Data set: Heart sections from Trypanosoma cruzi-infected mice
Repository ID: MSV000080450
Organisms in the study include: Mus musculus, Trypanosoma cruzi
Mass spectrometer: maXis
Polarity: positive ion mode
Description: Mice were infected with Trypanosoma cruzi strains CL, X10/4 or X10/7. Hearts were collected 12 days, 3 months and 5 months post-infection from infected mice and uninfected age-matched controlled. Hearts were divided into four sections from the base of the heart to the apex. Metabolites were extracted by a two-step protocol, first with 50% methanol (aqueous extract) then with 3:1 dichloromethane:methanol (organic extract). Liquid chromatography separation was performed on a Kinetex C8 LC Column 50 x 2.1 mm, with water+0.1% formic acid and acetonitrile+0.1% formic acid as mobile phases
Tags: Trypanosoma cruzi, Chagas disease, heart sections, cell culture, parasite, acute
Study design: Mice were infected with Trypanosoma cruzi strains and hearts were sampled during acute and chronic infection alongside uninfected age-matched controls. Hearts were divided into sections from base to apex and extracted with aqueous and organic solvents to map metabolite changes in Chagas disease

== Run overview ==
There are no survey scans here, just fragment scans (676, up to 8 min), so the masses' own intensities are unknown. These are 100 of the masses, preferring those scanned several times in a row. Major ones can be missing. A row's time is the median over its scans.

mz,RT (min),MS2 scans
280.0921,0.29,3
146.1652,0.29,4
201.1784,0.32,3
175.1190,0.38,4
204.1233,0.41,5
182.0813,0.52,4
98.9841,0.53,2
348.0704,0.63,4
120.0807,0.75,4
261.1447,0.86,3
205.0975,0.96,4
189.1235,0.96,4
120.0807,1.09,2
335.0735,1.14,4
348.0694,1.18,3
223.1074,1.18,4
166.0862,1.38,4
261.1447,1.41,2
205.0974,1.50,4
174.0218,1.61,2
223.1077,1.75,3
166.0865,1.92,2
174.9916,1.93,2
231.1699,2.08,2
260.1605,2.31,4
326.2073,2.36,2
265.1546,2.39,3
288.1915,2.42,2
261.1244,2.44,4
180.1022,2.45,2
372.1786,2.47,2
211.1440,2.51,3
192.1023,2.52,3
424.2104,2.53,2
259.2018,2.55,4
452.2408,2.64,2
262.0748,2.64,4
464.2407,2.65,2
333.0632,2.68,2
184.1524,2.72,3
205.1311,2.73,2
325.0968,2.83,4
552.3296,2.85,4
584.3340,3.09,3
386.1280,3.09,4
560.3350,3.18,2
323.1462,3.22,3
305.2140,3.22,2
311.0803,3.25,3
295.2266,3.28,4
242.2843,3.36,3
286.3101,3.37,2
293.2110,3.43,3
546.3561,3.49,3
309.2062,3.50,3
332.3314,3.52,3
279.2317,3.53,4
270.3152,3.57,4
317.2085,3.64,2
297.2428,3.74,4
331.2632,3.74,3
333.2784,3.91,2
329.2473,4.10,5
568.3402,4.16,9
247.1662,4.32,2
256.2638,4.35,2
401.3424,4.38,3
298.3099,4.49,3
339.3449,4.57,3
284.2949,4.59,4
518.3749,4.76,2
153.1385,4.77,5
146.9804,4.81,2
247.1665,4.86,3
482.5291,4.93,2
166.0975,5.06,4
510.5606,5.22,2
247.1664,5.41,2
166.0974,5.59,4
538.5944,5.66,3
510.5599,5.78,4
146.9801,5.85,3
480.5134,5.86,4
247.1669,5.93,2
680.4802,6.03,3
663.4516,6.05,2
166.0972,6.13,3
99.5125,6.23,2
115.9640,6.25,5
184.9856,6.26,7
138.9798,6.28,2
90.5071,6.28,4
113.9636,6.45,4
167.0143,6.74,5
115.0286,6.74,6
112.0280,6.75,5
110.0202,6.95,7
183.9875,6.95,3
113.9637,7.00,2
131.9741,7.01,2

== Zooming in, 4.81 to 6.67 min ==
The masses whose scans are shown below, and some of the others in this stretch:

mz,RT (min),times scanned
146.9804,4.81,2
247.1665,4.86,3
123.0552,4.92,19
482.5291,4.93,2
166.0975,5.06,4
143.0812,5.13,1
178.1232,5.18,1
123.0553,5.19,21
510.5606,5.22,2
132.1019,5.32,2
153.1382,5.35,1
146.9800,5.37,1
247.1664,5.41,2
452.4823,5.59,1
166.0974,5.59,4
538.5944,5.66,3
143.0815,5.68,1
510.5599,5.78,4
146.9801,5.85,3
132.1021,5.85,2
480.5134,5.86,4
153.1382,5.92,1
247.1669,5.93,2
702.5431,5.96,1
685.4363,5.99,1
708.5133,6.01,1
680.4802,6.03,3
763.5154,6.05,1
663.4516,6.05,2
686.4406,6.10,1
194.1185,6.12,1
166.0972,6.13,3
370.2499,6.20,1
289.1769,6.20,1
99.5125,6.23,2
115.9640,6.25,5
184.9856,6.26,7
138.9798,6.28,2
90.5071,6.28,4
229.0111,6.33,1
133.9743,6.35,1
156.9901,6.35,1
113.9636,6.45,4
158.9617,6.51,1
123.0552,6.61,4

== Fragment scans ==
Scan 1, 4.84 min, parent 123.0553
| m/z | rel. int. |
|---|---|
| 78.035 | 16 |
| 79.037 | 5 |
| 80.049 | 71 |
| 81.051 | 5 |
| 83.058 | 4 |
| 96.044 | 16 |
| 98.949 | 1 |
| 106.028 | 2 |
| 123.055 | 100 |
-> C6H6N2O, seen as [M+H]+; assigned to Nicotinamide, NC(=O)c1cccnc1. Estimated probability 0.90. Class: Pyridines and derivatives.
Candidates for C6H6N2O [M+H]+, with the chance of each:
  Nicotinamide, NC(=O)c1cccnc1, p=0.90
  none of these, p=0.10
Annotated peaks:
  78.035 C5H4N+ (loss of CH3NO)
  80.049 C5H6N+ (loss of HNCO)
  96.044 C5H6NO+ (loss of HCN)
  123.055 precursor

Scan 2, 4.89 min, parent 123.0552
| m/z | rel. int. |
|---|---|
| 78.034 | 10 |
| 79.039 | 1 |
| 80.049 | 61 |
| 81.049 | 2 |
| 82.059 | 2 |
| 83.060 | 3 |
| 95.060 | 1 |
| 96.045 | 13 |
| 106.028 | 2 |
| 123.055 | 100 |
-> C6H6N2O, seen as [M+H]+; assigned to Nicotinamide, NC(=O)c1cccnc1. Estimated probability 0.90. Class: Pyridines and derivatives.
Candidates for C6H6N2O [M+H]+, with the chance of each:
  Nicotinamide, NC(=O)c1cccnc1, p=0.90
  none of these, p=0.10
Annotated peaks:
  78.034 C5H4N+ (loss of CH3NO)
  80.049 C5H6N+ (loss of HNCO)
  96.045 C5H6NO+ (loss of HCN)
  106.028 C6H4NO+ (loss of NH3)
  123.055 precursor

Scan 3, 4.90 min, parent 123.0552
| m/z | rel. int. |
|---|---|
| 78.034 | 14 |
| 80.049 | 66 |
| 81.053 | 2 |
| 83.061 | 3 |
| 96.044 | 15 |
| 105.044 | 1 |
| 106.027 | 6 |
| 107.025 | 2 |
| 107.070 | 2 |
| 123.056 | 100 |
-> C6H6N2O, seen as [M+H]+; assigned to Nicotinamide, NC(=O)c1cccnc1. Estimated probability 0.90. Class: Pyridines and derivatives.
Candidates for C6H6N2O [M+H]+, with the chance of each:
  Nicotinamide, NC(=O)c1cccnc1, p=0.90
  none of these, p=0.10
Annotated peaks:
  78.034 C5H4N+ (loss of CH3NO)
  80.049 C5H6N+ (loss of HNCO)
  96.044 C5H6NO+ (loss of HCN)
  106.027 C6H4NO+ (loss of NH3)
  123.056 precursor

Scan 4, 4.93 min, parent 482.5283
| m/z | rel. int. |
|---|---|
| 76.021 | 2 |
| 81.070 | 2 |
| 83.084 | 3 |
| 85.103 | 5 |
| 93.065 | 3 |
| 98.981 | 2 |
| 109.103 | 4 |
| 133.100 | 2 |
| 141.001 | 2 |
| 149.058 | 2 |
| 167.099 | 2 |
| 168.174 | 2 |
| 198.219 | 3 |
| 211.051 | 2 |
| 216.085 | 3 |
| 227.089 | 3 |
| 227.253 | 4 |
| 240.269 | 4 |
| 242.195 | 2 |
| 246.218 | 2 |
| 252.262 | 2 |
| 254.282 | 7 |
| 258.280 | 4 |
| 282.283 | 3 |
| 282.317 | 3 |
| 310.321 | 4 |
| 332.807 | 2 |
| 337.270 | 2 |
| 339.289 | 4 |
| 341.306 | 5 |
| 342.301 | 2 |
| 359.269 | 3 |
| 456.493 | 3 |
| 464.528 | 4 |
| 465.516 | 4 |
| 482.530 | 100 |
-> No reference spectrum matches. No confident formula. By mass alone: 168.174 C11H22N+, 109.103 C8H13+, 81.070 C6H9+.

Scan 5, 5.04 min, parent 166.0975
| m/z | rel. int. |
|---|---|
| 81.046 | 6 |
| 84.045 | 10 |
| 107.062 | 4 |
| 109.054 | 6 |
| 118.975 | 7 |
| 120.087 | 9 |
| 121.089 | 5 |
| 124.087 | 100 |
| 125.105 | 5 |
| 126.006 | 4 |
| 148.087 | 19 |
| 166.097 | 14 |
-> Ion C8H12N3O+, likely [M+H]+ of C8H11N3O; structure open. Estimated probability 0.95.
Candidates for C8H11N3O [M+H]+, with the chance of each:
  CC(=O)Nc1cnc(C)nc1C (in silico), p=0.07
  N-(2,5-dimethylpyrimidin-4-yl)acetamide, CC(=O)Nc1nc(C)ncc1C (in silico), p=0.07
  N-(4,6-dimethylpyrimidin-2-yl)acetamide, CC(=O)Nc1nc(C)cc(C)n1, p=0.06
  1-(4,6-dimethyl-1,3,5-triazin-2-yl)propan-2-one, CC(=O)Cc1nc(C)nc(C)n1, p=0.06
  N-(2,6-dimethylpyrimidin-4-yl)acetamide, CC(=O)Nc1cc(C)nc(C)n1 (in silico), p=0.03
  none of these, p=0.71
Annotated peaks:
  81.046 C4H5N2+ (loss of C4H7NO)
  84.045 C4H6NO+ (loss of C4H6N2)
  107.062 C6H7N2+ (loss of C2H5NO)
  124.087 C6H10N3+ (loss of C2H2O)
  148.087 C8H10N3+ (loss of H2O)
  166.097 precursor

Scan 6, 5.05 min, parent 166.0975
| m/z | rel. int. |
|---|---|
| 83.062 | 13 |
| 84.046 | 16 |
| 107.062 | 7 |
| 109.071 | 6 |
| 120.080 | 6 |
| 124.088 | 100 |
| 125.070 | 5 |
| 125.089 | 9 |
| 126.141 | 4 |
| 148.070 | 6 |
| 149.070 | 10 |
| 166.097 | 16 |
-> Ion C8H12N3O+, likely [M+H]+ of C8H11N3O; structure open. Estimated probability 0.94. Class: Organonitrogen compounds.
Candidates for C8H11N3O [M+H]+, with the chance of each:
  N-(4,6-dimethylpyrimidin-2-yl)acetamide, CC(=O)Nc1nc(C)cc(C)n1, p=0.05
  N-(2,5-dimethylpyrimidin-4-yl)acetamide, CC(=O)Nc1nc(C)ncc1C (in silico), p=0.05
  none of these, p=0.90
Annotated peaks:
  83.062 C4H7N2+ (loss of C4H5NO)
  84.046 C4H6NO+ (loss of C4H6N2)
  107.062 C6H7N2+ (loss of C2H5NO)
  124.088 C6H10N3+ (loss of C2H2O)
  125.070 C6H9N2O+ (loss of C2H3N)
  149.070 C8H9N2O+ (loss of NH3)
  166.097 precursor

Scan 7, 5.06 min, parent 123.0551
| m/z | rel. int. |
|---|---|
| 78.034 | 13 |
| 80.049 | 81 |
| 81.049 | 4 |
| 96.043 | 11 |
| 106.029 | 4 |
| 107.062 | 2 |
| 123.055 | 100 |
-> C6H6N2O, seen as [M+H]+; assigned to Nicotinamide, NC(=O)c1cccnc1. Estimated probability 0.90. Class: Pyridines and derivatives.
Candidates for C6H6N2O [M+H]+, with the chance of each:
  Nicotinamide, NC(=O)c1cccnc1, p=0.90
  none of these, p=0.10
Annotated peaks:
  78.034 C5H4N+ (loss of CH3NO)
  80.049 C5H6N+ (loss of HNCO)
  96.043 C5H6NO+ (loss of HCN)
  106.029 C6H4NO+ (loss of NH3)
  123.055 precursor

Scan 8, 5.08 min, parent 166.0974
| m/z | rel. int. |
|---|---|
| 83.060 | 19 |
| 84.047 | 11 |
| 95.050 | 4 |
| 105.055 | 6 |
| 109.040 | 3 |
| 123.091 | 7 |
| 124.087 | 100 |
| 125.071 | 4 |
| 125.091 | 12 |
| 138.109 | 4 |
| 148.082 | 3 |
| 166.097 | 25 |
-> Ion C8H12N3O+, likely [M+H]+ of C8H11N3O; structure open. Estimated probability 0.96.
Candidates for C8H11N3O [M+H]+, with the chance of each:
  N-(4,6-dimethylpyrimidin-2-yl)acetamide, CC(=O)Nc1nc(C)cc(C)n1, p=0.05
  N-(2,5-dimethylpyrimidin-4-yl)acetamide, CC(=O)Nc1nc(C)ncc1C (in silico), p=0.05
  none of these, p=0.90
Annotated peaks:
  83.060 C4H7N2+ (loss of C4H5NO)
  95.050 C6H7O+ (loss of C2H5N3)
  123.091 C7H11N2+ (loss of HNCO)
  124.087 C6H10N3+ (loss of C2H2O)
  125.071 C6H9N2O+ (loss of C2H3N)
  166.097 precursor

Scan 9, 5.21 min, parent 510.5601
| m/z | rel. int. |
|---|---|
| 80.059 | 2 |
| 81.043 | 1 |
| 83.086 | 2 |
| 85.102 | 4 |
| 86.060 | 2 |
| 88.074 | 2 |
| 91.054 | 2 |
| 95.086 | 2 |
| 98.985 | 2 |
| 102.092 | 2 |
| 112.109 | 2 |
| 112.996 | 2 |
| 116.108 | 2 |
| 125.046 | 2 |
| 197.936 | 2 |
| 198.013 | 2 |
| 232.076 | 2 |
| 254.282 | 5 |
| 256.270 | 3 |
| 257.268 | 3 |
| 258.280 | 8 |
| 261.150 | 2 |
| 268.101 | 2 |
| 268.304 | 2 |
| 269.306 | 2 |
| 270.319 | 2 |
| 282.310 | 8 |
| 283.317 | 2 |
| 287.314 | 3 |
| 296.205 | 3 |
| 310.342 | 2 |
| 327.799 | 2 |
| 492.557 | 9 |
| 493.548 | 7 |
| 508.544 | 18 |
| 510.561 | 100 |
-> Tentative composition C34H72NO+. A better scan would help confirm this.

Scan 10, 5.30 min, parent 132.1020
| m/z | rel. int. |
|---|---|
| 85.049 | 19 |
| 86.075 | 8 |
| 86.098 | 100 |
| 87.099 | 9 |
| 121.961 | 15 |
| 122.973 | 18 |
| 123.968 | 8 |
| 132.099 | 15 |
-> Ion C6H14NO2+, likely [M+H]+ of C6H13NO2; structure open. Estimated probability 0.98. Class: Carboxylic acids and derivatives.
Candidates for C6H13NO2 [M+H]+, with the chance of each:
  Leucine, CC(C)CC(N)C(=O)O, p=0.35
  Isoleucine, CCC(C)C(N)C(=O)O, p=0.03
  none of these, p=0.62
Annotated peaks:
  86.098 C5H12N+ (loss of CH2O2)

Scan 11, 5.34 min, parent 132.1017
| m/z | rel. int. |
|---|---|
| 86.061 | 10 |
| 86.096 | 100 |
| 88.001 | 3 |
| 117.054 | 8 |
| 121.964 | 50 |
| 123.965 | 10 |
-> Ion C6H14NO2+, likely [M+H]+ of C6H13NO2; structure open. Estimated probability 0.96. Class: Carboxylic acids and derivatives.
Candidates for C6H13NO2 [M+H]+, with the chance of each:
  Leucine, CC(C)CC(N)C(=O)O, p=0.39
  Isoleucine, CCC(C)C(N)C(=O)O, p=0.13
  none of these, p=0.48
Annotated peaks:
  86.061 C4H8NO+ (loss of C2H6O)
  86.096 C5H12N+ (loss of CH2O2)

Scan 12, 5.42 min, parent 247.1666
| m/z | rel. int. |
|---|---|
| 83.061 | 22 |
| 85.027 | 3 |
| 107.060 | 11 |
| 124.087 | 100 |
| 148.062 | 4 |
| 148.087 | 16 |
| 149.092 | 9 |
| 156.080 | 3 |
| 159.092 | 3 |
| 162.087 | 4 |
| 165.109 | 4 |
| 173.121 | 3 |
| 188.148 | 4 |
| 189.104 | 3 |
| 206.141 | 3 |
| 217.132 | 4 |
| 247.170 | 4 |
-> Tentative composition C12H19N6+. Estimated probability 0.74.
Annotated peaks:
  83.061 C4H7N2+
  107.060 C6H7N2+
  124.087 C6H10N3+
  148.062 C6H6N5+ (loss of C6H13N)
  148.087 C8H10N3+ (loss of C4H9N3)

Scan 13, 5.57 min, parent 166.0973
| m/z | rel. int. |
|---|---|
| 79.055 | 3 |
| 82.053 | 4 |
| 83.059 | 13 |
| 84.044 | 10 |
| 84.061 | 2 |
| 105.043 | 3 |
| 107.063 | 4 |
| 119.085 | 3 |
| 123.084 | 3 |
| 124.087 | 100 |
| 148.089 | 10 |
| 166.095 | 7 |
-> Ion C8H12N3O+, likely [M+H]+ of C8H11N3O; structure open. Estimated probability 0.94. Class: Organonitrogen compounds.
Candidates for C8H11N3O [M+H]+, with the chance of each:
  N-(4,6-dimethylpyrimidin-2-yl)acetamide, CC(=O)Nc1nc(C)cc(C)n1, p=0.05
  N-(2,5-dimethylpyrimidin-4-yl)acetamide, CC(=O)Nc1nc(C)ncc1C (in silico), p=0.05
  none of these, p=0.90
Annotated peaks:
  83.059 C4H7N2+ (loss of C4H5NO)
  84.044 C4H6NO+ (loss of C4H6N2)
  124.087 C6H10N3+ (loss of C2H2O)
  148.089 C8H10N3+ (loss of H2O)

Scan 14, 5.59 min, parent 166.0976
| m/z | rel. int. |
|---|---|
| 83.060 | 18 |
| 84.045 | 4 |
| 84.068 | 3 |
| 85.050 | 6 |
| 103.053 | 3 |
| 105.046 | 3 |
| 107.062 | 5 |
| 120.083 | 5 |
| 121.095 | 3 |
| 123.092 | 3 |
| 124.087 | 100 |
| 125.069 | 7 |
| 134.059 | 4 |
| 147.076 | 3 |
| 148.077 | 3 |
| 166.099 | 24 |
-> Ion C8H12N3O+, likely [M+H]+ of C8H11N3O; structure open. Estimated probability 0.94.
Annotated peaks:
  83.060 C4H7N2+ (loss of C4H5NO)
  84.045 C4H6NO+ (loss of C4H6N2)
  124.087 C6H10N3+ (loss of C2H2O)
  166.099 precursor

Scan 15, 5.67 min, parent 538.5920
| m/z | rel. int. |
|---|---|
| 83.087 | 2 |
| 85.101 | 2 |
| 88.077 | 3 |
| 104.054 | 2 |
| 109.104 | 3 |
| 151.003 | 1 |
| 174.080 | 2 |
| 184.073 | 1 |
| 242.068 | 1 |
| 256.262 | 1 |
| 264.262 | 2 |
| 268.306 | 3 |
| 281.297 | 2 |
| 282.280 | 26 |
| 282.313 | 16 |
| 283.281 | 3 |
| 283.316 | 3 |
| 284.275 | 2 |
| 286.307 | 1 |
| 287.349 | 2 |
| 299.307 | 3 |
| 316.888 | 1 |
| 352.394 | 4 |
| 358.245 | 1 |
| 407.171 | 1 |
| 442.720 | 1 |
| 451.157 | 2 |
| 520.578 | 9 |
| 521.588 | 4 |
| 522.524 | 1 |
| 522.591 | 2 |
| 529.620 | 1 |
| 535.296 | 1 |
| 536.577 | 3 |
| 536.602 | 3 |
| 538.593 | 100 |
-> Tentative composition C36H76NO+.

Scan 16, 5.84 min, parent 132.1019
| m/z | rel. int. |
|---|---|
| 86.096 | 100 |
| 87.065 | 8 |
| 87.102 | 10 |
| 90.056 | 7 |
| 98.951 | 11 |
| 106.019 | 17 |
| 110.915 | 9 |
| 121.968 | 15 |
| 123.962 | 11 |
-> Ion C6H14NO2+, likely [M+H]+ of C6H13NO2; structure open. Estimated probability 0.98. Class: Carboxylic acids and derivatives.
Candidates for C6H13NO2 [M+H]+, with the chance of each:
  Leucine, CC(C)CC(N)C(=O)O, p=0.35
  Isoleucine, CCC(C)C(N)C(=O)O, p=0.06
  none of these, p=0.59
Annotated peaks:
  86.096 C5H12N+ (loss of CH2O2)
  90.056 C3H8NO2+ (loss of C3H6)

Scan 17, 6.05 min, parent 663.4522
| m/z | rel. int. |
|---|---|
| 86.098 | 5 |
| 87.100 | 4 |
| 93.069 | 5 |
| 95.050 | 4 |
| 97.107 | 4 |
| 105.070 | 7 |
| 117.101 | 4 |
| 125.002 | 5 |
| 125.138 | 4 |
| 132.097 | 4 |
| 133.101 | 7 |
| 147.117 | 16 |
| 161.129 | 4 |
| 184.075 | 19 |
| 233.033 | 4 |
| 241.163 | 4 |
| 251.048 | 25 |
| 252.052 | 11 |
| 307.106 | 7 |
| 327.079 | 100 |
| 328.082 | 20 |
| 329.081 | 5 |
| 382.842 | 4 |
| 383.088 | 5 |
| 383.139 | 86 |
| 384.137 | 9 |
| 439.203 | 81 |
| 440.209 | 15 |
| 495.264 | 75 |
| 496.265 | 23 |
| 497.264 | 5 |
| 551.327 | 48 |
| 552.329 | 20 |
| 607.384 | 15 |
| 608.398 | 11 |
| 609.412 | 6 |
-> Composition C42H64O4P+; not identified further. Estimated probability 0.94. Class: Organic phosphoric acids and derivatives.
Annotated peaks:
  93.069 C7H9+
  95.050 C6H7O+
  105.070 C8H9+
  133.101 C10H13+
  147.117 C11H15+
  383.139 C22H24O4P+
  439.203 C26H32O4P+
  495.264 C30H40O4P+
  551.327 C34H48O4P+
  609.412 C38H58O4P+ (loss of C4H6)

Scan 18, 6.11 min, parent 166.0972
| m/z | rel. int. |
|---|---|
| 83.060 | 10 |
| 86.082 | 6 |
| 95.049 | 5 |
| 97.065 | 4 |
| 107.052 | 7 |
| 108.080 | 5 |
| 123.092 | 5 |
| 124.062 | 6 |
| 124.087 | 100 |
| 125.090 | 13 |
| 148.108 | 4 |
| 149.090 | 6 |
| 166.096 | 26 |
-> Ion C8H12N3O+, likely [M+H]+ of C8H11N3O; structure open. Estimated probability 0.94.
Candidates for C8H11N3O [M+H]+, with the chance of each:
  N-(4,6-dimethylpyrimidin-2-yl)acetamide, CC(=O)Nc1nc(C)cc(C)n1, p=0.05
  N-(2,5-dimethylpyrimidin-4-yl)acetamide, CC(=O)Nc1nc(C)ncc1C (in silico), p=0.05
  none of these, p=0.90
Annotated peaks:
  83.060 C4H7N2+ (loss of C4H5NO)
  95.049 C6H7O+ (loss of C2H5N3)
  97.065 C6H9O+ (loss of C2H3N3)
  108.080 C7H10N+ (loss of CH2N2O)
  123.092 C7H11N2+ (loss of HNCO)
  124.087 C6H10N3+ (loss of C2H2O)
  166.096 precursor

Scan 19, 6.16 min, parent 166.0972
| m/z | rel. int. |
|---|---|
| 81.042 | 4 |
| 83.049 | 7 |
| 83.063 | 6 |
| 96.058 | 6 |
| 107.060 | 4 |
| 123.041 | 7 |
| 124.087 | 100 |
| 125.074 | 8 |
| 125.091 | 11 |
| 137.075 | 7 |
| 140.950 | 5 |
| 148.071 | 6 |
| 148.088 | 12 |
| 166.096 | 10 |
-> Ion C8H12N3O+, likely [M+H]+ of C8H11N3O; structure open. Estimated probability 0.96. Class: Organonitrogen compounds.
Candidates for C8H11N3O [M+H]+, with the chance of each:
  N-(4,6-dimethylpyrimidin-2-yl)acetamide, CC(=O)Nc1nc(C)cc(C)n1, p=0.05
  N-(2,5-dimethylpyrimidin-4-yl)acetamide, CC(=O)Nc1nc(C)ncc1C (in silico), p=0.05
  none of these, p=0.90
Annotated peaks:
  83.049 C5H7O+ (loss of C3H5N3)
  107.060 C6H7N2+ (loss of C2H5NO)
  124.087 C6H10N3+ (loss of C2H2O)
  148.088 C8H10N3+ (loss of H2O)
  166.096 precursor

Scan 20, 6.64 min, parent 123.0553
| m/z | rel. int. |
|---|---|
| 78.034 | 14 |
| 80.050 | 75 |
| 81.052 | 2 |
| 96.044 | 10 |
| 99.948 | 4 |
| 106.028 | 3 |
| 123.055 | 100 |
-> C6H6N2O, seen as [M+H]+; assigned to Nicotinamide, NC(=O)c1cccnc1. Estimated probability 0.90. Class: Pyridines and derivatives.
Candidates for C6H6N2O [M+H]+, with the chance of each:
  Nicotinamide, NC(=O)c1cccnc1, p=0.90
  none of these, p=0.10
Annotated peaks:
  78.034 C5H4N+ (loss of CH3NO)
  80.050 C5H6N+ (loss of HNCO)
  96.044 C5H6NO+ (loss of HCN)
  106.028 C6H4NO+ (loss of NH3)
  123.055 precursor

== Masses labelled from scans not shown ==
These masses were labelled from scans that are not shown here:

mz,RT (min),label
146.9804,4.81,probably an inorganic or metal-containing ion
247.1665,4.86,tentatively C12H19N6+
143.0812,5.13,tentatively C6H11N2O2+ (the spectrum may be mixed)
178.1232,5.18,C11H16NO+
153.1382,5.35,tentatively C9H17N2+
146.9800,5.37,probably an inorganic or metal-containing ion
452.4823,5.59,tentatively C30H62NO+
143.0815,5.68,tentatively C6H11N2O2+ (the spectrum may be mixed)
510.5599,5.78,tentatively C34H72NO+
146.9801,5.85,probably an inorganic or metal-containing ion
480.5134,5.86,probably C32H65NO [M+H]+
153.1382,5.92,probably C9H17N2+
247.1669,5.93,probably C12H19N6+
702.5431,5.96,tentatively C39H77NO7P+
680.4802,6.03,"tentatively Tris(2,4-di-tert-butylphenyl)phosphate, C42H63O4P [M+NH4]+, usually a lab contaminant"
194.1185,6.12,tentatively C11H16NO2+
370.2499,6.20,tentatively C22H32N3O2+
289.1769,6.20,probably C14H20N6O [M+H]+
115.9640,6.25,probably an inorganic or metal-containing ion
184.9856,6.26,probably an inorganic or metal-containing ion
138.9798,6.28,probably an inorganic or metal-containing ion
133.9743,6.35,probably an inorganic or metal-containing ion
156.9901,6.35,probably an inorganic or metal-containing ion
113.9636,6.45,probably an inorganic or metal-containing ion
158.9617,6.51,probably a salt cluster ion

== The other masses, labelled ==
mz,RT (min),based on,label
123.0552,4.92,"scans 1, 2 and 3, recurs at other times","Nicotinamide, C6H6N2O [M+H]+ (perhaps background, or a peak's tail)"
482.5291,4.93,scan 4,not assigned
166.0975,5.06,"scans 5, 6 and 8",probably C8H11N3O [M+H]+
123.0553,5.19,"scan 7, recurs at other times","Nicotinamide, C6H6N2O [M+H]+ (perhaps background, or a peak's tail)"
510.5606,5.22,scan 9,tentatively C34H72NO+
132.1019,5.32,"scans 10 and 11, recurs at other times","probably C6H13NO2 [M+H]+ (perhaps background, or a peak's tail)"
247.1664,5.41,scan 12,tentatively C12H19N6+
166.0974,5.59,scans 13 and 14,probably C8H11N3O [M+H]+
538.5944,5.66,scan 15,tentatively C36H76NO+
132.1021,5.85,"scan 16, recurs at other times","probably C6H13NO2 [M+H]+ (perhaps background, or a peak's tail)"
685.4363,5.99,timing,"probably [M+Na]+ of the molecule that gives 680.4802 (tentatively Tris(2,4-di-tert-butylphenyl)phosphate), usually a lab contaminant"
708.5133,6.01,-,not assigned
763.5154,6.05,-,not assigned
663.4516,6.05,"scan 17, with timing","probably [M+H]+ of the molecule that gives 680.4802 (tentatively Tris(2,4-di-tert-butylphenyl)phosphate), usually a lab contaminant"
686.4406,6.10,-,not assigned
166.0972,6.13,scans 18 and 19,probably C8H11N3O [M+H]+
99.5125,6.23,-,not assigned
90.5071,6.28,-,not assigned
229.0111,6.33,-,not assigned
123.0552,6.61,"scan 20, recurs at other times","Nicotinamide, C6H6N2O [M+H]+ (perhaps background, or a peak's tail)"

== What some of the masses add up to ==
- At 6.03 min, 3 masses probably come from one molecule, tentatively Tris(2,4-di-tert-butylphenyl)phosphate (C42H63O4P), usually a lab contaminant: 680.4802 [M+NH4]+, 663.4516 [M+H]+ and 685.4363 [M+Na]+.